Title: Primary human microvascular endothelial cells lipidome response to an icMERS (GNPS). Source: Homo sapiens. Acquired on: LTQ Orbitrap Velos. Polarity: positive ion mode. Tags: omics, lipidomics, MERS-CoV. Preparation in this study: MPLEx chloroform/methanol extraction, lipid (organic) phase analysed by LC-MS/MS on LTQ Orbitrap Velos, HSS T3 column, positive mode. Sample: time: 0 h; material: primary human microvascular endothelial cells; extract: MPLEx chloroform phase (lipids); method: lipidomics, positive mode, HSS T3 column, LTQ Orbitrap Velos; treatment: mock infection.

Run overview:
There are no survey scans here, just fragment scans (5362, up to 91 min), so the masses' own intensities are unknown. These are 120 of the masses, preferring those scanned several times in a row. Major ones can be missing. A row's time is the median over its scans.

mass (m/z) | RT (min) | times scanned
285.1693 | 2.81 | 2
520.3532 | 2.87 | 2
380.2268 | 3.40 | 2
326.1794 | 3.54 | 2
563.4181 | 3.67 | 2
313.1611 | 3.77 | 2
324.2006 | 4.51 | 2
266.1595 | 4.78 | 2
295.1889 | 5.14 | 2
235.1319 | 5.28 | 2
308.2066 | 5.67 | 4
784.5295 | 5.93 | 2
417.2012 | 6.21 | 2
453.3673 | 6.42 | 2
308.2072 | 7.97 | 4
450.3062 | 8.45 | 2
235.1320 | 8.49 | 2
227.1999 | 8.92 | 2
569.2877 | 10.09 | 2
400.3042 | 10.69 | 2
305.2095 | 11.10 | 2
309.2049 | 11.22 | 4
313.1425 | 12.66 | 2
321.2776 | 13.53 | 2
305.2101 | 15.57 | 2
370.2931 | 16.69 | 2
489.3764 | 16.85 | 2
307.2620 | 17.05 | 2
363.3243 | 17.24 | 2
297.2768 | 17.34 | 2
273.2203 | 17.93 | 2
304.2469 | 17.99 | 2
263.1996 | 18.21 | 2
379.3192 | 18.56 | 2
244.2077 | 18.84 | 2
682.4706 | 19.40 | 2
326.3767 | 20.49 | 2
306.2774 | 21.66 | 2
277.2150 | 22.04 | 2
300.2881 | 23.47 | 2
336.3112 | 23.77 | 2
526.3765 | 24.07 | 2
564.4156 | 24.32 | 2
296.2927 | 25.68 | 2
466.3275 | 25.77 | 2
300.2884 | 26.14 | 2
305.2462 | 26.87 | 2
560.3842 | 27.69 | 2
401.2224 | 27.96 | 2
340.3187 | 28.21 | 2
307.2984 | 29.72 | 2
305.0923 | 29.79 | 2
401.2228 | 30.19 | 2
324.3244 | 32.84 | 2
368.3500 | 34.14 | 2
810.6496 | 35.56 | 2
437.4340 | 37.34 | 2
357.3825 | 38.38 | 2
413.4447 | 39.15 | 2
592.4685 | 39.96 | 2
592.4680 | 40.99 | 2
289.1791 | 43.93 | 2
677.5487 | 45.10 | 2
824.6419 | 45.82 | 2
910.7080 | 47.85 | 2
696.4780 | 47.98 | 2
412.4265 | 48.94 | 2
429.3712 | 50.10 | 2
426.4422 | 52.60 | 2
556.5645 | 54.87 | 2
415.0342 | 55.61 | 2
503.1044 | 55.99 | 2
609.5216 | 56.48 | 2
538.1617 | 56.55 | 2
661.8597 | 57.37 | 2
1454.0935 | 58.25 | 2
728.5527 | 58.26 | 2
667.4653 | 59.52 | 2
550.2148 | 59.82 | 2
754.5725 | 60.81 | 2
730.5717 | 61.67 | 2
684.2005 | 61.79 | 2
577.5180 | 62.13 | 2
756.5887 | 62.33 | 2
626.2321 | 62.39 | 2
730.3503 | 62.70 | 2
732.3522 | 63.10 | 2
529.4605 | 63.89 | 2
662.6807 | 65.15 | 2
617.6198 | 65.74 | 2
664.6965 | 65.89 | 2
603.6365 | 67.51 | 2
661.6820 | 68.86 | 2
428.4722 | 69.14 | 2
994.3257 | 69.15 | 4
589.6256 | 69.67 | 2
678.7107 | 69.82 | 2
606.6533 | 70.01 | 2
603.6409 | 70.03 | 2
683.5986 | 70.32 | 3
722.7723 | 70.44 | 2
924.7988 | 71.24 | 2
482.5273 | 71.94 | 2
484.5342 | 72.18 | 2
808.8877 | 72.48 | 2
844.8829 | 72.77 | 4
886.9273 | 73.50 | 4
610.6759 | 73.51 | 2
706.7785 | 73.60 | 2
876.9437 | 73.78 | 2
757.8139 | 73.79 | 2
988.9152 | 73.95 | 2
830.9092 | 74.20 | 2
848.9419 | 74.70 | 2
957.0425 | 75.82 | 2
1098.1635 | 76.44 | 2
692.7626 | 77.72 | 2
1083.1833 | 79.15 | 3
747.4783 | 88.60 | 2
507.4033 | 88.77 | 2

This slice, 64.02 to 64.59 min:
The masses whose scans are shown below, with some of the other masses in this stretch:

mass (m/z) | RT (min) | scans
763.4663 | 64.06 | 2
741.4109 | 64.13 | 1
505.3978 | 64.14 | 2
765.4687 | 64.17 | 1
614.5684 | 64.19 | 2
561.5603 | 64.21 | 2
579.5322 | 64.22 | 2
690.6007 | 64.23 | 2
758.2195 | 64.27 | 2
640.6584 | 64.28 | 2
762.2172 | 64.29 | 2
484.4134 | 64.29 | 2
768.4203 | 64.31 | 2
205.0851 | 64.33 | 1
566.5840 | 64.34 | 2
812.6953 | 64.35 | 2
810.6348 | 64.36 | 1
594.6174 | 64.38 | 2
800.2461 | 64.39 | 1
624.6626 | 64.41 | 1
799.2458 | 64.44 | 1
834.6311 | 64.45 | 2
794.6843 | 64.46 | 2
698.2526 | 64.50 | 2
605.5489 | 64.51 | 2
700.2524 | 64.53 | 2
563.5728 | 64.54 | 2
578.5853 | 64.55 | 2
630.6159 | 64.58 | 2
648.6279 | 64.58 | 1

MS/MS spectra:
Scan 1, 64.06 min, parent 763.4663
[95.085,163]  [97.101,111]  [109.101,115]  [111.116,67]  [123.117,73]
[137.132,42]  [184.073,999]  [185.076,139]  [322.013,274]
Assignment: By mass alone: 123.117 C9H15+, 111.116 C8H15+, 109.101 C8H13+, 97.101 C7H13+, 95.085 C7H11+. No confident formula. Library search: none.

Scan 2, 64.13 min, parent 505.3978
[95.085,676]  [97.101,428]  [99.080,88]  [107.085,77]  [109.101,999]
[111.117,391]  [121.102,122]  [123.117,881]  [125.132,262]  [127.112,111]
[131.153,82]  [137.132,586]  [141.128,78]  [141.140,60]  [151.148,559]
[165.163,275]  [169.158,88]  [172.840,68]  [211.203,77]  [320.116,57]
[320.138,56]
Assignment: Tentative formulas, best first: C30H53N2O4+ 0.74. If right, neutral C30H52N2O4, [M+H]+. If C30H53N2O4+: assigned product ions: 169.158 C11H21O+, 165.163 C12H21+, 151.148 C11H19+, 141.128 C9H17O+, 137.132 C10H17+, 131.153 C7H19N2+, 127.112 C8H15O+, 125.132 C9H17+, 123.117 C9H15+, 121.102 C9H13+, 111.117 C8H15+, 109.101 C8H13+, 107.085 C8H11+, 99.080 C6H11O+, 97.101 C7H13+, 95.085 C7H11+. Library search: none.

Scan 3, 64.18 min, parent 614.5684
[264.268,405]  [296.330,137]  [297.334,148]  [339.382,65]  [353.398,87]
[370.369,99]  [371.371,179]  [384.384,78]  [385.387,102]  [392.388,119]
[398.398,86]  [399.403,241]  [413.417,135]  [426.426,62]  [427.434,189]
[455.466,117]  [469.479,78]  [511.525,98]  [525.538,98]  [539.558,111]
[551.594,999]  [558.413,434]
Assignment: Ion formula probably C37H76NO5+. A better scan would help confirm this.

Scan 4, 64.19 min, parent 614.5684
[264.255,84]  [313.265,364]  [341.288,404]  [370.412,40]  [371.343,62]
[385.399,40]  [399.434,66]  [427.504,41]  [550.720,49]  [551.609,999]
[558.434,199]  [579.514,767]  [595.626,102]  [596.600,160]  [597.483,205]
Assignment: Ion formula probably C37H76NO5+. Some main peaks are unassigned, so the spectrum may be mixed.

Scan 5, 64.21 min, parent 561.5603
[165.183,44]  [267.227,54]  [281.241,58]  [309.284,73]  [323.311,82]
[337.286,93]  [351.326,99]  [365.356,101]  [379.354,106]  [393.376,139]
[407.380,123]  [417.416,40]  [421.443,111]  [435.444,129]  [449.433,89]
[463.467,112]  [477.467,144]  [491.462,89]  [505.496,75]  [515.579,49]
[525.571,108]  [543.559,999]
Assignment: Ion formula probably C38H73O2+. A better scan would help confirm this. Some main peaks are unassigned, so the spectrum may be mixed.

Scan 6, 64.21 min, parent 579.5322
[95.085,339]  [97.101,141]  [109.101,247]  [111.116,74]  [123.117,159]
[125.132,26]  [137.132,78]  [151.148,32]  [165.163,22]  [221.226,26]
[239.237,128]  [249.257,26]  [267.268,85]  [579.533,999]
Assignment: Ion formula probably C37H71O4+.
Assigned peaks:
- m/z 95.085 C7H11+
- m/z 97.101 C7H13+
- m/z 109.101 C8H13+
- m/z 111.116 C8H15+
- m/z 123.117 C9H15+
- m/z 125.132 C9H17+
- m/z 137.132 C10H17+
- m/z 151.148 C11H19+
- m/z 165.163 C12H21+
- m/z 221.226 C16H29+
- m/z 239.237 C16H31O+
- m/z 249.257 C18H33+
- m/z 267.268 C18H35O+
- m/z 579.533 C37H71O4+ (precursor)

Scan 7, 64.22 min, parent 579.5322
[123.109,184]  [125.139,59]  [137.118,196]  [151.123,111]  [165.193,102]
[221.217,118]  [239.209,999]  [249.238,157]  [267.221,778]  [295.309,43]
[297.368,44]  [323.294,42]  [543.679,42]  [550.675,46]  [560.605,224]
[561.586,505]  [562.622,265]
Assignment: Ion formula C37H71O4+; adduct and structure open. A better scan would help confirm this.

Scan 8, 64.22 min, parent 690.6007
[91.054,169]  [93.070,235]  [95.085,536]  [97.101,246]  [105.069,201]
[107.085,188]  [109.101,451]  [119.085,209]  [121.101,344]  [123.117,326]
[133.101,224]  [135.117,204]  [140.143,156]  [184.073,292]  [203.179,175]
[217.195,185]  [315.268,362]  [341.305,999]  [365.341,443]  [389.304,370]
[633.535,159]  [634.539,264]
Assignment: Ion formula C43H80NO5+; adduct and structure open. Likely class: Glycerolipids.
Assigned peaks:
- m/z 91.054 C7H7+
- m/z 93.070 C7H9+
- m/z 95.085 C7H11+
- m/z 97.101 C7H13+
- m/z 105.069 C8H9+
- m/z 107.085 C8H11+
- m/z 109.101 C8H13+
- m/z 119.085 C9H11+
- m/z 121.101 C9H13+
- m/z 123.117 C9H15+
- m/z 133.101 C10H13+
- m/z 135.117 C10H15+
- m/z 203.179 C15H23+
- m/z 217.195 C16H25+
- m/z 315.268 C22H35O+
- m/z 341.305 C21H41O3+
- m/z 365.341 C24H45O2+
- m/z 389.304 C25H41O3+
- m/z 633.535 C39H71NO5+•
- m/z 634.539 C39H72NO5+ loss of C4H8

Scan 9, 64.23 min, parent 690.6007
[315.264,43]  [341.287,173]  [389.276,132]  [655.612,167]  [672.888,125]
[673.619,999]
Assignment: Ion formula C43H80NO5+; adduct and structure open. A better scan would help confirm this. Some main peaks are unassigned, so the spectrum may be mixed.

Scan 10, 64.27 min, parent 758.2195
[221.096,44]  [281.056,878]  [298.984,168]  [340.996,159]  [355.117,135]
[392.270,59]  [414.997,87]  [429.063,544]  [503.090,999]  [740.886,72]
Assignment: Reads as siloxane background ion. A better scan would help confirm this.

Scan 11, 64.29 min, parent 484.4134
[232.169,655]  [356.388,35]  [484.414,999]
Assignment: Tentative formulas, best first: C32H54NO2+ 0.89. If right, neutral C32H53NO2, [M+H]+. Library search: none.

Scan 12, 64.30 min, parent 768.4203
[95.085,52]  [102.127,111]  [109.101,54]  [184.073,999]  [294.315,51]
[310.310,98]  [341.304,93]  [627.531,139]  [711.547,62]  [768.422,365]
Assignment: By mass alone: 109.101 C8H13+, 102.127 C6H16N+, 95.085 C7H11+. No confident formula. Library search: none.

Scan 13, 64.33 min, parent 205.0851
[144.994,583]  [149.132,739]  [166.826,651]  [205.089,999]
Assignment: Ion formula probably C12H13O3+. A better scan would help confirm this.

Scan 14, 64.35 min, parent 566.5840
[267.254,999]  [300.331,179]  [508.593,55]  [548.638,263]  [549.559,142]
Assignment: Ion formula probably C37H76NO2+. A better scan would help confirm this.
Assigned peaks:
- m/z 549.559 C37H73O2+ loss of NH3

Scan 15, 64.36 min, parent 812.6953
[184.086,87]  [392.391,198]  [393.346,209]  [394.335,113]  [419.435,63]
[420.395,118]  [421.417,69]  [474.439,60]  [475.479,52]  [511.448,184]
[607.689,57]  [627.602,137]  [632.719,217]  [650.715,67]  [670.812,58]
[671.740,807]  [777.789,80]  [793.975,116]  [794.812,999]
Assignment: Ion formula probably C48H94NO8+. Some main peaks are unassigned, so the spectrum may be mixed.

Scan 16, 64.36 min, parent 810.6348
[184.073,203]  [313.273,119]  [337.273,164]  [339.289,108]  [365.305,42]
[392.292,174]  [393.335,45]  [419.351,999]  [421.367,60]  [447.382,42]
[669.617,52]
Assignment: Ion formula probably C47H89NO7P+.
Assigned peaks:
- m/z 184.073 C5H15NO4P+
- m/z 313.273 C19H37O3+
- m/z 337.273 C21H37O3+
- m/z 339.289 C21H39O3+
- m/z 365.305 C23H41O3+
- m/z 393.335 C25H45O3+
- m/z 419.351 C27H47O3+
- m/z 421.367 C27H49O3+
- m/z 447.382 C29H51O3+
- m/z 669.617 C45H81O3+ loss of C2H8NO4P

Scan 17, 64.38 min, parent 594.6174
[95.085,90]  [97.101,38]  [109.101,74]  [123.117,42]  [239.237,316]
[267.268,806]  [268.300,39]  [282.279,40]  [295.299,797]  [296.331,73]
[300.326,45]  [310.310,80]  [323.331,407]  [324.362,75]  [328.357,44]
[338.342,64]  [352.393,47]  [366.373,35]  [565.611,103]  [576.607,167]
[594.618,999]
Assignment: Formula C39H79NO2 ([M+H]+), rings plus double bonds: 1. No structure assigned.
Assigned peaks:
- m/z 95.085 C7H11+
- m/z 97.101 C7H13+
- m/z 109.101 C8H13+
- m/z 123.117 C9H15+
- m/z 239.237 C16H31O+
- m/z 267.268 C18H35O+
- m/z 268.300 C18H38N+
- m/z 282.279 C18H36NO+
- m/z 295.299 C20H39O+
- m/z 296.331 C20H42N+
- m/z 300.326 C19H42NO+
- m/z 310.310 C20H40NO+
- m/z 323.331 C22H43O+
- m/z 324.362 C22H46N+
- m/z 328.357 C21H46NO+
- m/z 338.342 C22H44NO+
- m/z 352.393 C24H50N+
- m/z 366.373 C24H48NO+
- m/z 576.607 C39H78NO+ loss of H2O
- m/z 594.618 C39H80NO2+ (precursor)

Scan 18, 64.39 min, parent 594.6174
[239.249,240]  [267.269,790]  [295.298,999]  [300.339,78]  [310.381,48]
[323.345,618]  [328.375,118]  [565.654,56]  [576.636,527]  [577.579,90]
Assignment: Ion formula probably C39H80NO2+. A better scan would help confirm this.
Assigned peaks:
- m/z 267.269 C18H35O+
- m/z 295.298 C20H39O+

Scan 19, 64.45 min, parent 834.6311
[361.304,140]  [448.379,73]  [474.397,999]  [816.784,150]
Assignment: Ion formula C49H89NO7P+; adduct and structure open. A better scan would help confirm this.
Assigned peaks:
- m/z 448.379 C28H50NO3+

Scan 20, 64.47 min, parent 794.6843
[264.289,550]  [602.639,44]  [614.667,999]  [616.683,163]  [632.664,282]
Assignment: Ion formula C48H92NO7+; adduct and structure open. A better scan would help confirm this.

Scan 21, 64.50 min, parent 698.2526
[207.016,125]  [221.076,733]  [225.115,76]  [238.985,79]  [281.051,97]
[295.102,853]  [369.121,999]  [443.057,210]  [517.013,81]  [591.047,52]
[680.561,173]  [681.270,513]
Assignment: Reads as siloxane background ion. A better scan would help confirm this.

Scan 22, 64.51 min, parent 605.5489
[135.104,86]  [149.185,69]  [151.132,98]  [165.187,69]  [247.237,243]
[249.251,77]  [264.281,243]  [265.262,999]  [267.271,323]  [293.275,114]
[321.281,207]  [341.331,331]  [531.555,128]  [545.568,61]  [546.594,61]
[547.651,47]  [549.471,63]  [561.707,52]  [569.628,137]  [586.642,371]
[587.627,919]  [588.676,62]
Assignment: Ion formula probably C39H73O4+.

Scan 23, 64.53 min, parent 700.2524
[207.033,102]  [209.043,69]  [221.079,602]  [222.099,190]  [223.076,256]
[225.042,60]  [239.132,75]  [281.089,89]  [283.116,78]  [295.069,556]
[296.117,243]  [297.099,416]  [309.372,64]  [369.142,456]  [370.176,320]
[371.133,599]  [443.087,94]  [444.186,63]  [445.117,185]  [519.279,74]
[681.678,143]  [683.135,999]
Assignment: Reads as siloxane background ion. A better scan would help confirm this.

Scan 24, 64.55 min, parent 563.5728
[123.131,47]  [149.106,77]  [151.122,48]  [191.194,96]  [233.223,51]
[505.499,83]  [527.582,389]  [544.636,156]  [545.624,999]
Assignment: Ion formula C38H75O2+; adduct and structure open. A better scan would help confirm this. Some main peaks are unassigned, so the spectrum may be mixed.

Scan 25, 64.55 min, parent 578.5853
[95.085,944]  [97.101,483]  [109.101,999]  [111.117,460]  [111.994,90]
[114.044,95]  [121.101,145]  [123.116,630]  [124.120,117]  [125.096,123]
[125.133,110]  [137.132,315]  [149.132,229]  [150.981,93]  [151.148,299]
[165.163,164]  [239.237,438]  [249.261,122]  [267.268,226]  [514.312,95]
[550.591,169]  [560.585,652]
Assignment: Ion formula probably C38H76NO2+.
Assigned peaks:
- m/z 95.085 C7H11+
- m/z 97.101 C7H13+
- m/z 109.101 C8H13+
- m/z 111.117 C8H15+
- m/z 121.101 C9H13+
- m/z 123.116 C9H15+
- m/z 125.096 C8H13O+
- m/z 125.133 C9H17+
- m/z 137.132 C10H17+
- m/z 149.132 C11H17+
- m/z 151.148 C11H19+
- m/z 165.163 C12H21+
- m/z 239.237 C16H31O+
- m/z 267.268 C18H35O+
- m/z 550.591 C37H76NO+ loss of CO
Ranked candidates for C38H72O2 [M+NH4]+:
- Linoleyl arachidate, CCCCCC=CCC=CCCCCCCCCOC(=O)CCCCCCCCCCCCCCCCCCC (0.05)
- [(Z)-icos-11-enyl] (Z)-octadec-9-enoate, CCCCCCCCC=CCCCCCCCCCCOC(=O)CCCCCCCC=CCCCCCCCC (0.04)
- [(Z)-octadec-9-enyl] (Z)-icos-11-enoate, CCCCCCCCC=CCCCCCCCCCC(=O)OCCCCCCCCC=CCCCCCCCC (0.03)
- other (0.88)

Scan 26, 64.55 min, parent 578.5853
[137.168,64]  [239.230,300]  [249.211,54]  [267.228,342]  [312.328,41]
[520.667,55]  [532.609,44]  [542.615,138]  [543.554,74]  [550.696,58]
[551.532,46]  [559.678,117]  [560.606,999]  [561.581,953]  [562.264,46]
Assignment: Ion formula probably C38H76NO2+.

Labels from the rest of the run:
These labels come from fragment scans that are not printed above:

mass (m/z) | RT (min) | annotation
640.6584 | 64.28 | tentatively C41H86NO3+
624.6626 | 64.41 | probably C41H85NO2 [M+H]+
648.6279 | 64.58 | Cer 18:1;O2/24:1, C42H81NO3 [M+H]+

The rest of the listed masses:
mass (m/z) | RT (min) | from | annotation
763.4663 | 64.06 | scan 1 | unknown
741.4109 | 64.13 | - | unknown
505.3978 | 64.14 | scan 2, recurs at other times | unknown (perhaps background, or a peak's tail)
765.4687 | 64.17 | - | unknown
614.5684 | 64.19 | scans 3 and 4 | tentatively C37H76NO5+
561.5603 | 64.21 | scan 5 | tentatively C38H73O2+ (the spectrum may be mixed)
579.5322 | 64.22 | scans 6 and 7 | tentatively C37H71O4+
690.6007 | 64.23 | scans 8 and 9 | C43H80NO5+
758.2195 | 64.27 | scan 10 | probably a siloxane background ion
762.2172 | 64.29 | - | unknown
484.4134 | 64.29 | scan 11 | unknown
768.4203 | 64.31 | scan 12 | unknown
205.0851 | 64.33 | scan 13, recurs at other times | tentatively C12H13O3+ (perhaps background, or a peak's tail)
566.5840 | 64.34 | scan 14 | tentatively C37H76NO2+
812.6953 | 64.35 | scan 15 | tentatively C48H94NO8+ (the spectrum may be mixed)
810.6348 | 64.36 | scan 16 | tentatively C47H89NO7P+
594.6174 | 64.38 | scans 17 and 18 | probably C39H79NO2 [M+H]+
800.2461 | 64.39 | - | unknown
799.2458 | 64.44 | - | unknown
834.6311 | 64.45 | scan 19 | probably C49H89NO7P+
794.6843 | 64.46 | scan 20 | probably C48H92NO7+
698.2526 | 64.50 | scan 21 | probably a siloxane background ion
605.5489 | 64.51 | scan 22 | tentatively C39H73O4+
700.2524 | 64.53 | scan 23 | probably a siloxane background ion
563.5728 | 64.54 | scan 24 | probably C38H75O2+ (the spectrum may be mixed)
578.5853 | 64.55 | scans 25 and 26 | tentatively C38H76NO2+
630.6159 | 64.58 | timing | probably [M+H-H2O]+ of the molecule that gives 648.6279 (Cer 18:1;O2/24:1)

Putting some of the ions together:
- At 64.58 min, 2 masses probably come from one molecule, Cer 18:1;O2/24:1 (C42H81NO3): 648.6279 [M+H]+ and 630.6159 [M+H-H2O]+.